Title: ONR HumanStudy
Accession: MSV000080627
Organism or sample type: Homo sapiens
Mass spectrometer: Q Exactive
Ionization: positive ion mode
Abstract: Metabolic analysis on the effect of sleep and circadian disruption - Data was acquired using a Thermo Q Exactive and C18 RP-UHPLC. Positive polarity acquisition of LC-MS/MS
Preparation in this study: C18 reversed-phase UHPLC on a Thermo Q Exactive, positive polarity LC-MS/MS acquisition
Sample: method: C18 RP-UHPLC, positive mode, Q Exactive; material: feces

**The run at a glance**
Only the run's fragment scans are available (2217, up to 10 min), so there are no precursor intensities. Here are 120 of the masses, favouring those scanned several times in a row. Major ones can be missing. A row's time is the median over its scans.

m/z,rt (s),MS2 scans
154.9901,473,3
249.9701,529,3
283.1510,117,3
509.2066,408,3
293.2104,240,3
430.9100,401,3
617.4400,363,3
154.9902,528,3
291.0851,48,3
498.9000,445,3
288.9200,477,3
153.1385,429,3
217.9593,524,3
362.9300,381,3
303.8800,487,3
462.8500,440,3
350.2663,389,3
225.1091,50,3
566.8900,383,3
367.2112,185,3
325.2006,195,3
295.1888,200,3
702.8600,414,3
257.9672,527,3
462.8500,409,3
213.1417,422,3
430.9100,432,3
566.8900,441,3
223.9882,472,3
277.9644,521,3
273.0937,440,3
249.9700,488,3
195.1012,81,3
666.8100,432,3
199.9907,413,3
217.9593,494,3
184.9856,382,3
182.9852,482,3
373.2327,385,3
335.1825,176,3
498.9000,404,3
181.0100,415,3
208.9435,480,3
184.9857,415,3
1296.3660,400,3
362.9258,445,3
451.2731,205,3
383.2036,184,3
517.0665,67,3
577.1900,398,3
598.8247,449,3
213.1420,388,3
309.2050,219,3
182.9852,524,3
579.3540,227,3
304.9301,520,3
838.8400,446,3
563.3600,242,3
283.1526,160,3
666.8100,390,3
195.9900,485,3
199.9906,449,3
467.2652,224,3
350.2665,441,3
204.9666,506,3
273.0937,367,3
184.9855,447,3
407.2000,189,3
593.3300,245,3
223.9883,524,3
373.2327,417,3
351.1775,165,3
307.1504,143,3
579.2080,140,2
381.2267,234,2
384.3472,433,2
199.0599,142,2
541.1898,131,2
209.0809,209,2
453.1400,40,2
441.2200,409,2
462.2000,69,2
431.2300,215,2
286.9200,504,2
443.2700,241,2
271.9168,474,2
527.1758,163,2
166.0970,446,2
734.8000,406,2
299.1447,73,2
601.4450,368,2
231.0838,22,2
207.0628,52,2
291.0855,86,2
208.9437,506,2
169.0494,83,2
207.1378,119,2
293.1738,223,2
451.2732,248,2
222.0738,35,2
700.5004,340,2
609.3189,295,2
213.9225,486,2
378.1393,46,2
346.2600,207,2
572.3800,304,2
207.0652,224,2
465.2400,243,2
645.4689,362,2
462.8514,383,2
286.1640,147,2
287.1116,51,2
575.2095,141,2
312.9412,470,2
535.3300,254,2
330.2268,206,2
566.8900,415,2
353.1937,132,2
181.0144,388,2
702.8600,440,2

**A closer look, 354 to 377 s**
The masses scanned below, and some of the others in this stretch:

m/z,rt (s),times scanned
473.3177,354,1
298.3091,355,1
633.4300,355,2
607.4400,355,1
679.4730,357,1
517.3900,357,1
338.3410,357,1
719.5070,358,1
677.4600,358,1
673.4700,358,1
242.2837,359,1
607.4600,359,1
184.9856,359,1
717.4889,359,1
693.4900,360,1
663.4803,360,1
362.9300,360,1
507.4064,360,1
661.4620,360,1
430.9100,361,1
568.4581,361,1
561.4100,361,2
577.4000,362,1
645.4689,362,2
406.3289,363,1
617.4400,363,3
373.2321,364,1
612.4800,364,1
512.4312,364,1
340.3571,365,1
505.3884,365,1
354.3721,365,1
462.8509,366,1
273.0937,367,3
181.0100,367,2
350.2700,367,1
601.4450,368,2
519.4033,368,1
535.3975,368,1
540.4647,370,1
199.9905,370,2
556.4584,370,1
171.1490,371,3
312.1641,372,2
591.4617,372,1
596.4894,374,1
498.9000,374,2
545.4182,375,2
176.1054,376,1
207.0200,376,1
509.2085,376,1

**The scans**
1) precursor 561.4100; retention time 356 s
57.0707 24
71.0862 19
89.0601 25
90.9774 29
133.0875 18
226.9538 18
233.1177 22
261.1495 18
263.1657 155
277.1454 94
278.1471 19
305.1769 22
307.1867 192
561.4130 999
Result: Tentative composition C32H58NaO6+. Another ion of the same compound would help confirm this. (p = 0.52).
Annotated peaks: m/z 57.0707 C4H9+; m/z 71.0862 C5H11+; m/z 233.1177 C14H17O3+; m/z 261.1495 C16H21O3+; m/z 263.1657 C16H23O3+; m/z 277.1454 C16H21O4+; m/z 305.1769 C18H25O4+; m/z 307.1867 C16H28NaO4+; m/z 561.4130 precursor

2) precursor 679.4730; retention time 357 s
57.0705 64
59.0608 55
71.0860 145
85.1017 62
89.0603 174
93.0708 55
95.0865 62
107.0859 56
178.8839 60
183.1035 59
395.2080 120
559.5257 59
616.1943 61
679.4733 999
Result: Small ions: 107.0859 C8H11+, 95.0865 C7H11+, 93.0708 C7H9+, 89.0603 C4H9O2+, 85.1017 C6H13+, 71.0860 C5H11+, 59.0608 C2H7N2+, 57.0705 C4H9+. Commonly read as 89.0603 (polyethylene glycol unit), though other structures fit.

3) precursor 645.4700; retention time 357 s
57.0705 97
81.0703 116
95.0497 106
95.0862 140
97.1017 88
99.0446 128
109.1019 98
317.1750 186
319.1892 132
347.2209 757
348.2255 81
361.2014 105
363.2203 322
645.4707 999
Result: Small ions: 109.1019 C8H13+, 97.1017 C7H13+, 95.0862 C7H11+, 81.0703 C6H9+, 57.0705 C4H9+.

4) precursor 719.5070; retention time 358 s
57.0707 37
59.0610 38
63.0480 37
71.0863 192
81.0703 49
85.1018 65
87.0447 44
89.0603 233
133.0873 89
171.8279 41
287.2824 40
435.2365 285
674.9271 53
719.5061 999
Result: Small ions: 89.0603 C4H9O2+, 87.0447 C4H7O2+, 85.1018 C6H13+, 81.0703 C6H9+, 71.0863 C5H11+, 59.0610 C2H7N2+, 57.0707 C4H9+. Commonly read as 89.0603 (polyethylene glycol unit), though other structures fit.

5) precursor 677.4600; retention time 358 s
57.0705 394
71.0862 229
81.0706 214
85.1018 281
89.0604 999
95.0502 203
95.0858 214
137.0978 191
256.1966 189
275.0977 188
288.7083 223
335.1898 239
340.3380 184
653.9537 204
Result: Small ions: 95.0858 C7H11+, 95.0502 C6H7O+, 89.0604 C4H9O2+, 85.1018 C6H13+, 81.0706 C6H9+, 71.0862 C5H11+, 57.0705 C4H9+. Commonly read as 89.0604 (polyethylene glycol unit), though other structures fit.

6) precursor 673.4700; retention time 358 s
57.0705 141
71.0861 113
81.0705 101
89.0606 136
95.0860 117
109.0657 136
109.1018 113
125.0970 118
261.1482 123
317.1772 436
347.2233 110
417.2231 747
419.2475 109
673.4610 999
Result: Small ions: 109.1018 C8H13+, 109.0657 C7H9O+, 95.0860 C7H11+, 89.0606 C4H9O2+, 81.0705 C6H9+, 71.0861 C5H11+, 57.0705 C4H9+. Commonly read as 89.0606 (polyethylene glycol unit), though other structures fit.

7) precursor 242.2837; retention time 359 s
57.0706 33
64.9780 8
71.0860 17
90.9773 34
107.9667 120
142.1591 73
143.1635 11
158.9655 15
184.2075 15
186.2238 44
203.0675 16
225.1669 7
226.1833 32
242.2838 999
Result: Composition C16H36N+; not identified further.

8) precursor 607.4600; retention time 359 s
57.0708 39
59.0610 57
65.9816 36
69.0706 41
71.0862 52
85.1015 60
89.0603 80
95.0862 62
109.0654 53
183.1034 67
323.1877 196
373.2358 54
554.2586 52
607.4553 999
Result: Small ions: 95.0862 C7H11+, 89.0603 C4H9O2+, 85.1015 C6H13+, 71.0862 C5H11+, 69.0706 C5H9+, 59.0610 C2H7N2+, 57.0708 C4H9+. Commonly read as 89.0603 (polyethylene glycol unit), though other structures fit.

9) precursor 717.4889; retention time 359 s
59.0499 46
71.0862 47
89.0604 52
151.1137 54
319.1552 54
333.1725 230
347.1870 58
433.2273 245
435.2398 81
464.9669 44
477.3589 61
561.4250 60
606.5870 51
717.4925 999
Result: Small ions: 89.0604 C4H9O2+, 71.0862 C5H11+, 59.0499 C3H7O+. Commonly read as 89.0604 (polyethylene glycol unit), though other structures fit.

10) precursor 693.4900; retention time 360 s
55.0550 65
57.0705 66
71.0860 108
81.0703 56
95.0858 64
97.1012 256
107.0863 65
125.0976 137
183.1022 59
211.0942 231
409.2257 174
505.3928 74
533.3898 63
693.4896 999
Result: Tentative composition C38H70NaO9+.
Annotated peaks: m/z 55.0550 C4H7+; m/z 57.0705 C4H9+; m/z 71.0860 C5H11+; m/z 81.0703 C6H9+; m/z 95.0858 C7H11+; m/z 97.1012 C7H13+; m/z 107.0863 C8H11+; m/z 183.1022 C10H15O3+; m/z 211.0942 C9H16NaO4+; m/z 505.3928 C31H53O5+; m/z 693.4896 precursor

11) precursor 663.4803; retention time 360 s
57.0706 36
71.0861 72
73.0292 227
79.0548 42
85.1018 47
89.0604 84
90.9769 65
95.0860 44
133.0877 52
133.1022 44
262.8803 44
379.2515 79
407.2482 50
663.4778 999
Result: Small ions: 95.0860 C7H11+, 89.0604 C4H9O2+, 85.1018 C6H13+, 79.0548 C6H7+, 73.0292 C3H5O2+, 71.0861 C5H11+, 57.0706 C4H9+. Commonly read as 89.0604 (polyethylene glycol unit), though other structures fit.

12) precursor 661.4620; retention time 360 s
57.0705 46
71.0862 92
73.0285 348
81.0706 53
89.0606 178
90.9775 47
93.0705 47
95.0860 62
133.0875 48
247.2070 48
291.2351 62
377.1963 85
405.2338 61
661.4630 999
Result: Likely formula C34H70O9 ([M+K]+, ion C34H70KO9+). Another ion of the same compound would help confirm this. (p = 0.76).
Annotated peaks: m/z 57.0705 C4H9+; m/z 71.0862 C5H11+; m/z 73.0285 C3H5O2+; m/z 81.0706 C6H9+; m/z 93.0705 C7H9+; m/z 95.0860 C7H11+; m/z 247.2070 C17H27O+; m/z 377.1963 C16H34KO7+; m/z 661.4630 precursor

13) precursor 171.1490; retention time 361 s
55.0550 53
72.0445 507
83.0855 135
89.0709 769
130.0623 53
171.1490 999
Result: Likely formula C9H18N2O ([M+H]+, ion C9H19N2O+). (p = 0.89).
Candidates for C9H18N2O [M+H]+, with the chance of each: 3-Cyclohexyl-1,1-dimethylurea, CN(C)C(=O)NC1CCCCC1: 28%; none of these: 72%
Annotated peaks: m/z 55.0550 C4H7+; m/z 72.0445 C3H6NO+; m/z 83.0855 C6H11+; m/z 89.0709 C3H9N2O+; m/z 171.1490 precursor

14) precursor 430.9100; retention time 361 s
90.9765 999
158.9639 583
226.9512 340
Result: Reads as salt cluster ion. (p = 0.80)

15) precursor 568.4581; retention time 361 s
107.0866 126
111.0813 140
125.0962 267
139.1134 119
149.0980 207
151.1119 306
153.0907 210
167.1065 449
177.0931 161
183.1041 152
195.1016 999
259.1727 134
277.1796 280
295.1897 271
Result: Likely formula C33H58O6 ([M+NH4]+, ion C33H62NO6+). (p = 0.97).
Annotated peaks: m/z 107.0866 C8H11+; m/z 111.0813 C7H11O+; m/z 151.1119 C10H15O+; m/z 153.0907 C9H13O2+; m/z 167.1065 C10H15O2+; m/z 195.1016 C11H15O3+; m/z 277.1796 C17H25O3+; m/z 295.1897 C17H27O4+

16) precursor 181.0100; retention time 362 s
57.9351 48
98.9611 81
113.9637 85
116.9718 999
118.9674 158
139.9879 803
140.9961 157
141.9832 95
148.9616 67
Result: Reads as inorganic or metal-containing ion. (p = 0.80)

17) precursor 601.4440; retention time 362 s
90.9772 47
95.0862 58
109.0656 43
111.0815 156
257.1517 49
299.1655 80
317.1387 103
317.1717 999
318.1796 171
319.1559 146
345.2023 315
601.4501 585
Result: Candidate ion formulas, none certain: C35H62NaO6+, score 0.09. Small ions: 111.0815 C7H11O+, 95.0862 C7H11+.

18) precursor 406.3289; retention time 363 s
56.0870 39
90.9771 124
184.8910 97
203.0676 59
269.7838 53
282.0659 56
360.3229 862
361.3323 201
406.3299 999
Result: Tentative composition C25H44NO3+. A better scan would help confirm this. (p = 0.82).
Candidates for C25H43NO3 [M+H]+, with the chance of each: 2-amino-3-(4-hexadecoxyphenyl)propanoic acid, CCCCCCCCCCCCCCCCOc1ccc(CC(N)C(=O)O)cc1: 14%; 2-(hexadecylamino)-3-(4-hydroxyphenyl)propanoic acid, CCCCCCCCCCCCCCCCNC(Cc1ccc(O)cc1)C(=O)O: 7%; none of these: 79%
Annotated peaks: m/z 360.3229 C24H42NO+; m/z 406.3299 precursor

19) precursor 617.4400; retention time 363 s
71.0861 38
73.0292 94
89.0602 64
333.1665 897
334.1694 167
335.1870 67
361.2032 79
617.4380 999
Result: Likely formula C35H62O7 ([M+Na]+, ion C35H62NaO7+). Another ion of the same compound would help confirm this. (p = 0.74).
Annotated peaks: m/z 71.0861 C5H11+; m/z 73.0292 C3H5O2+; m/z 335.1870 C19H27O5+; m/z 617.4380 precursor

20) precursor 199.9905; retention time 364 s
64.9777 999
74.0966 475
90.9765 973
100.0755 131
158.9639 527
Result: Reads as inorganic or metal-containing ion. (p = 0.80)

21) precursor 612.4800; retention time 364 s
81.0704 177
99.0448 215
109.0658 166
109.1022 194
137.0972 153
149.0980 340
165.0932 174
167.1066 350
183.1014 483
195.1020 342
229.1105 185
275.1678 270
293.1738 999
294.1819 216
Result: Appears at about the same time as scan 19, and the two masses fit one molecule, C35H62O7, as [M+Na]+ there and [M+NH4]+ here. So this ion is probably C35H66NO7+.
Annotated peaks: m/z 81.0704 C6H9+; m/z 99.0448 C5H7O2+; m/z 109.0658 C7H9O+; m/z 109.1022 C8H13+; m/z 137.0972 C9H13O+; m/z 167.1066 C10H15O2+; m/z 183.1014 C10H15O3+; m/z 195.1020 C11H15O3+; m/z 293.1738 C17H25O4+

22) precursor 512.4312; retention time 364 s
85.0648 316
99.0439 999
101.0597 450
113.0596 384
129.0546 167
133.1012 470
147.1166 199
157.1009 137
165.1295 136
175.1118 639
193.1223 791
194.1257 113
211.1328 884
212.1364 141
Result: Likely formula C30H54O5 ([M+NH4]+, ion C30H58NO5+). (p = 0.77).
Annotated peaks: m/z 85.0648 C5H9O+; m/z 99.0439 C5H7O2+; m/z 101.0597 C5H9O2+; m/z 113.0596 C6H9O2+; m/z 129.0546 C6H9O3+; m/z 133.1012 C10H13+; m/z 147.1166 C11H15+; m/z 157.1009 C12H13+; m/z 175.1118 C12H15O+; m/z 193.1223 C12H17O2+; m/z 211.1328 C12H19O3+

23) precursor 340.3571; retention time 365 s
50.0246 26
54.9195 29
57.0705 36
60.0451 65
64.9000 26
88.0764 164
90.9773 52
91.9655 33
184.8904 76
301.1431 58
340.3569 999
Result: Tentative composition C22H46NO+.

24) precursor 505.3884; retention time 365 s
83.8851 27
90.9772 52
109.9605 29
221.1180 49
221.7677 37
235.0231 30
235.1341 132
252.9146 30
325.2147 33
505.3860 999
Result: Tentative composition C31H53O5+.

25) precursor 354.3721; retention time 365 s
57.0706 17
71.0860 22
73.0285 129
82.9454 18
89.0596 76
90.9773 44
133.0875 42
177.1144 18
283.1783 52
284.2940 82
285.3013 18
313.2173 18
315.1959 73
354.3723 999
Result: Tentative composition C23H48NO+. A better scan would help confirm this.

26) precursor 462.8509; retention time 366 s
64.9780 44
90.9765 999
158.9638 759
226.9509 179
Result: Reads as salt cluster ion (C4H8O10Cl2Na6K+). (p = 0.87)

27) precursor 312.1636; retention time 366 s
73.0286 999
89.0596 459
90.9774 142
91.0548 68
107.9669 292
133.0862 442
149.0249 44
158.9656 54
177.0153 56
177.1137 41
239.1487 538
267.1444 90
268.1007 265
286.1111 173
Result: Tentative composition C12H26NO8+. (p = 0.82).
Annotated peaks: m/z 73.0286 C3H5O2+; m/z 89.0596 C4H9O2+; m/z 91.0548 C7H7+; m/z 133.0862 C6H13O3+; m/z 239.1487 C10H23O6+; m/z 267.1444 C11H23O7+; m/z 268.1007 C9H18NO8+

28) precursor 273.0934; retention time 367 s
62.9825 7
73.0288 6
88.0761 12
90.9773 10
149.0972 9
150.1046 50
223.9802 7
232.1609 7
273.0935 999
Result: Tentative composition C10H18NaO7+. Another ion of the same compound would help confirm this. (p = 0.78).
Annotated peaks: m/z 73.0288 C3H5O2+; m/z 273.0935 precursor

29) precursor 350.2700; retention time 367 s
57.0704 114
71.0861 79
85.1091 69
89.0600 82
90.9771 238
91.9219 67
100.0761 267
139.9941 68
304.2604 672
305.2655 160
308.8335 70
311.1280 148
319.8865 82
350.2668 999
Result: Likely formula C21H35NO3 ([M+H]+, ion C21H36NO3+). (p = 0.72).
Candidates for C21H35NO3 [M+H]+, with the chance of each: 2-amino-3-(4-dodecoxyphenyl)propanoic acid, CCCCCCCCCCCCOc1ccc(CC(N)C(=O)O)cc1: 35%; none of these: 65%
Annotated peaks: m/z 57.0704 C4H9+; m/z 71.0861 C5H11+; m/z 100.0761 C5H10NO+; m/z 304.2604 C20H34NO+; m/z 350.2668 precursor

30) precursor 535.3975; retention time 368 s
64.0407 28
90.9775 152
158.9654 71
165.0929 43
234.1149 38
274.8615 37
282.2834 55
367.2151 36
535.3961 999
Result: Tentative composition C30H56NaO6+. Another ion of the same compound would help confirm this.

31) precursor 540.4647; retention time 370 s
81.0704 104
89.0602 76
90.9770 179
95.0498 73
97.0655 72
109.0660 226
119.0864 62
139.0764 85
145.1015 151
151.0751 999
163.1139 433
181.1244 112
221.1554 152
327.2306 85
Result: Small ions: 145.1015 C11H13+, 119.0864 C9H11+, 109.0660 C7H9O+, 89.0602 C4H9O2+, 81.0704 C6H9+.

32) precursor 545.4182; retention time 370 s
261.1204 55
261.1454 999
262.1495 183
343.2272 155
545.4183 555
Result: Tentative composition C32H58NaO5+. A better scan would help confirm this. (p = 0.78).
Annotated peaks: m/z 261.1454 C14H22NaO3+; m/z 343.2272 C20H32NaO3+; m/z 545.4183 precursor

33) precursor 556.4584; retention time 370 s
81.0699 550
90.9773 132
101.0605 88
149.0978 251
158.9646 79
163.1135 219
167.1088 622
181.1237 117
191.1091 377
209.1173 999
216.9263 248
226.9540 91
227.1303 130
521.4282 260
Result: Tentative composition C32H62NO6+. A better scan would help confirm this.

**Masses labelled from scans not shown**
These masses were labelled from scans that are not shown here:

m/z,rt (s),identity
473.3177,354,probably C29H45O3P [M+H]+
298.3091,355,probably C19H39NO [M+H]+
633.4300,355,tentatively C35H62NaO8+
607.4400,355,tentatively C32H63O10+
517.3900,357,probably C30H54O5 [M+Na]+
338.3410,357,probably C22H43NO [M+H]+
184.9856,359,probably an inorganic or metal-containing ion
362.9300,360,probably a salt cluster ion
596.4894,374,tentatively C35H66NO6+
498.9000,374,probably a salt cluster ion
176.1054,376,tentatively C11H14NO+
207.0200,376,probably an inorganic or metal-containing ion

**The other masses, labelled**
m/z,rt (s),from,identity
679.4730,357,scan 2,no label
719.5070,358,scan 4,no label
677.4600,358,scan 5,no label
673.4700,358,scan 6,no label
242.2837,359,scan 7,probably C16H36N+
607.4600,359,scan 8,no label
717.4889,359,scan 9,no label
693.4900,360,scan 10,tentatively C38H70NaO9+
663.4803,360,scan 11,no label
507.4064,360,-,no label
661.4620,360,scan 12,probably C34H70O9 [M+K]+
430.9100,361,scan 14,probably a salt cluster ion
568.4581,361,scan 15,probably C33H58O6 [M+NH4]+
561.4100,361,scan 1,tentatively C32H58NaO6+
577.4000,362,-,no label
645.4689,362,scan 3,no label
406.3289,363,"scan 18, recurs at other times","tentatively C25H44NO3+ (perhaps background, or a peak's tail)"
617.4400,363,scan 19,probably C35H62O7 [M+Na]+
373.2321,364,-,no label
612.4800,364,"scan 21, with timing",probably [M+NH4]+ of the molecule that gives 617.4400 (C35H62O7)
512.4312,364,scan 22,probably C30H54O5 [M+NH4]+
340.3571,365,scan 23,tentatively C22H46NO+
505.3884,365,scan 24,tentatively C31H53O5+
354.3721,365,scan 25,tentatively C23H48NO+
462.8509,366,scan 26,probably a salt cluster ion
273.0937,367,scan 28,tentatively C10H18NaO7+
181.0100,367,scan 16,probably an inorganic or metal-containing ion
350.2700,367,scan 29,probably C21H35NO3 [M+H]+
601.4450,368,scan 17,no label
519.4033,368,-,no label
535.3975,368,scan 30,tentatively C30H56NaO6+
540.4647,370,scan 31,no label
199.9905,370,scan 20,probably an inorganic or metal-containing ion
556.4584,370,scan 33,tentatively C32H62NO6+
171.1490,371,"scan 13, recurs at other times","probably C9H18N2O [M+H]+ (perhaps background, or a peak's tail)"
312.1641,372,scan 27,tentatively C12H26NO8+
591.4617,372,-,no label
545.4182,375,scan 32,tentatively C32H58NaO5+
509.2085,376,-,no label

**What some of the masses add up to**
- At 363 s, 2 masses probably come from one molecule, C35H62O7: 617.4400 [M+Na]+ and 612.4800 [M+NH4]+.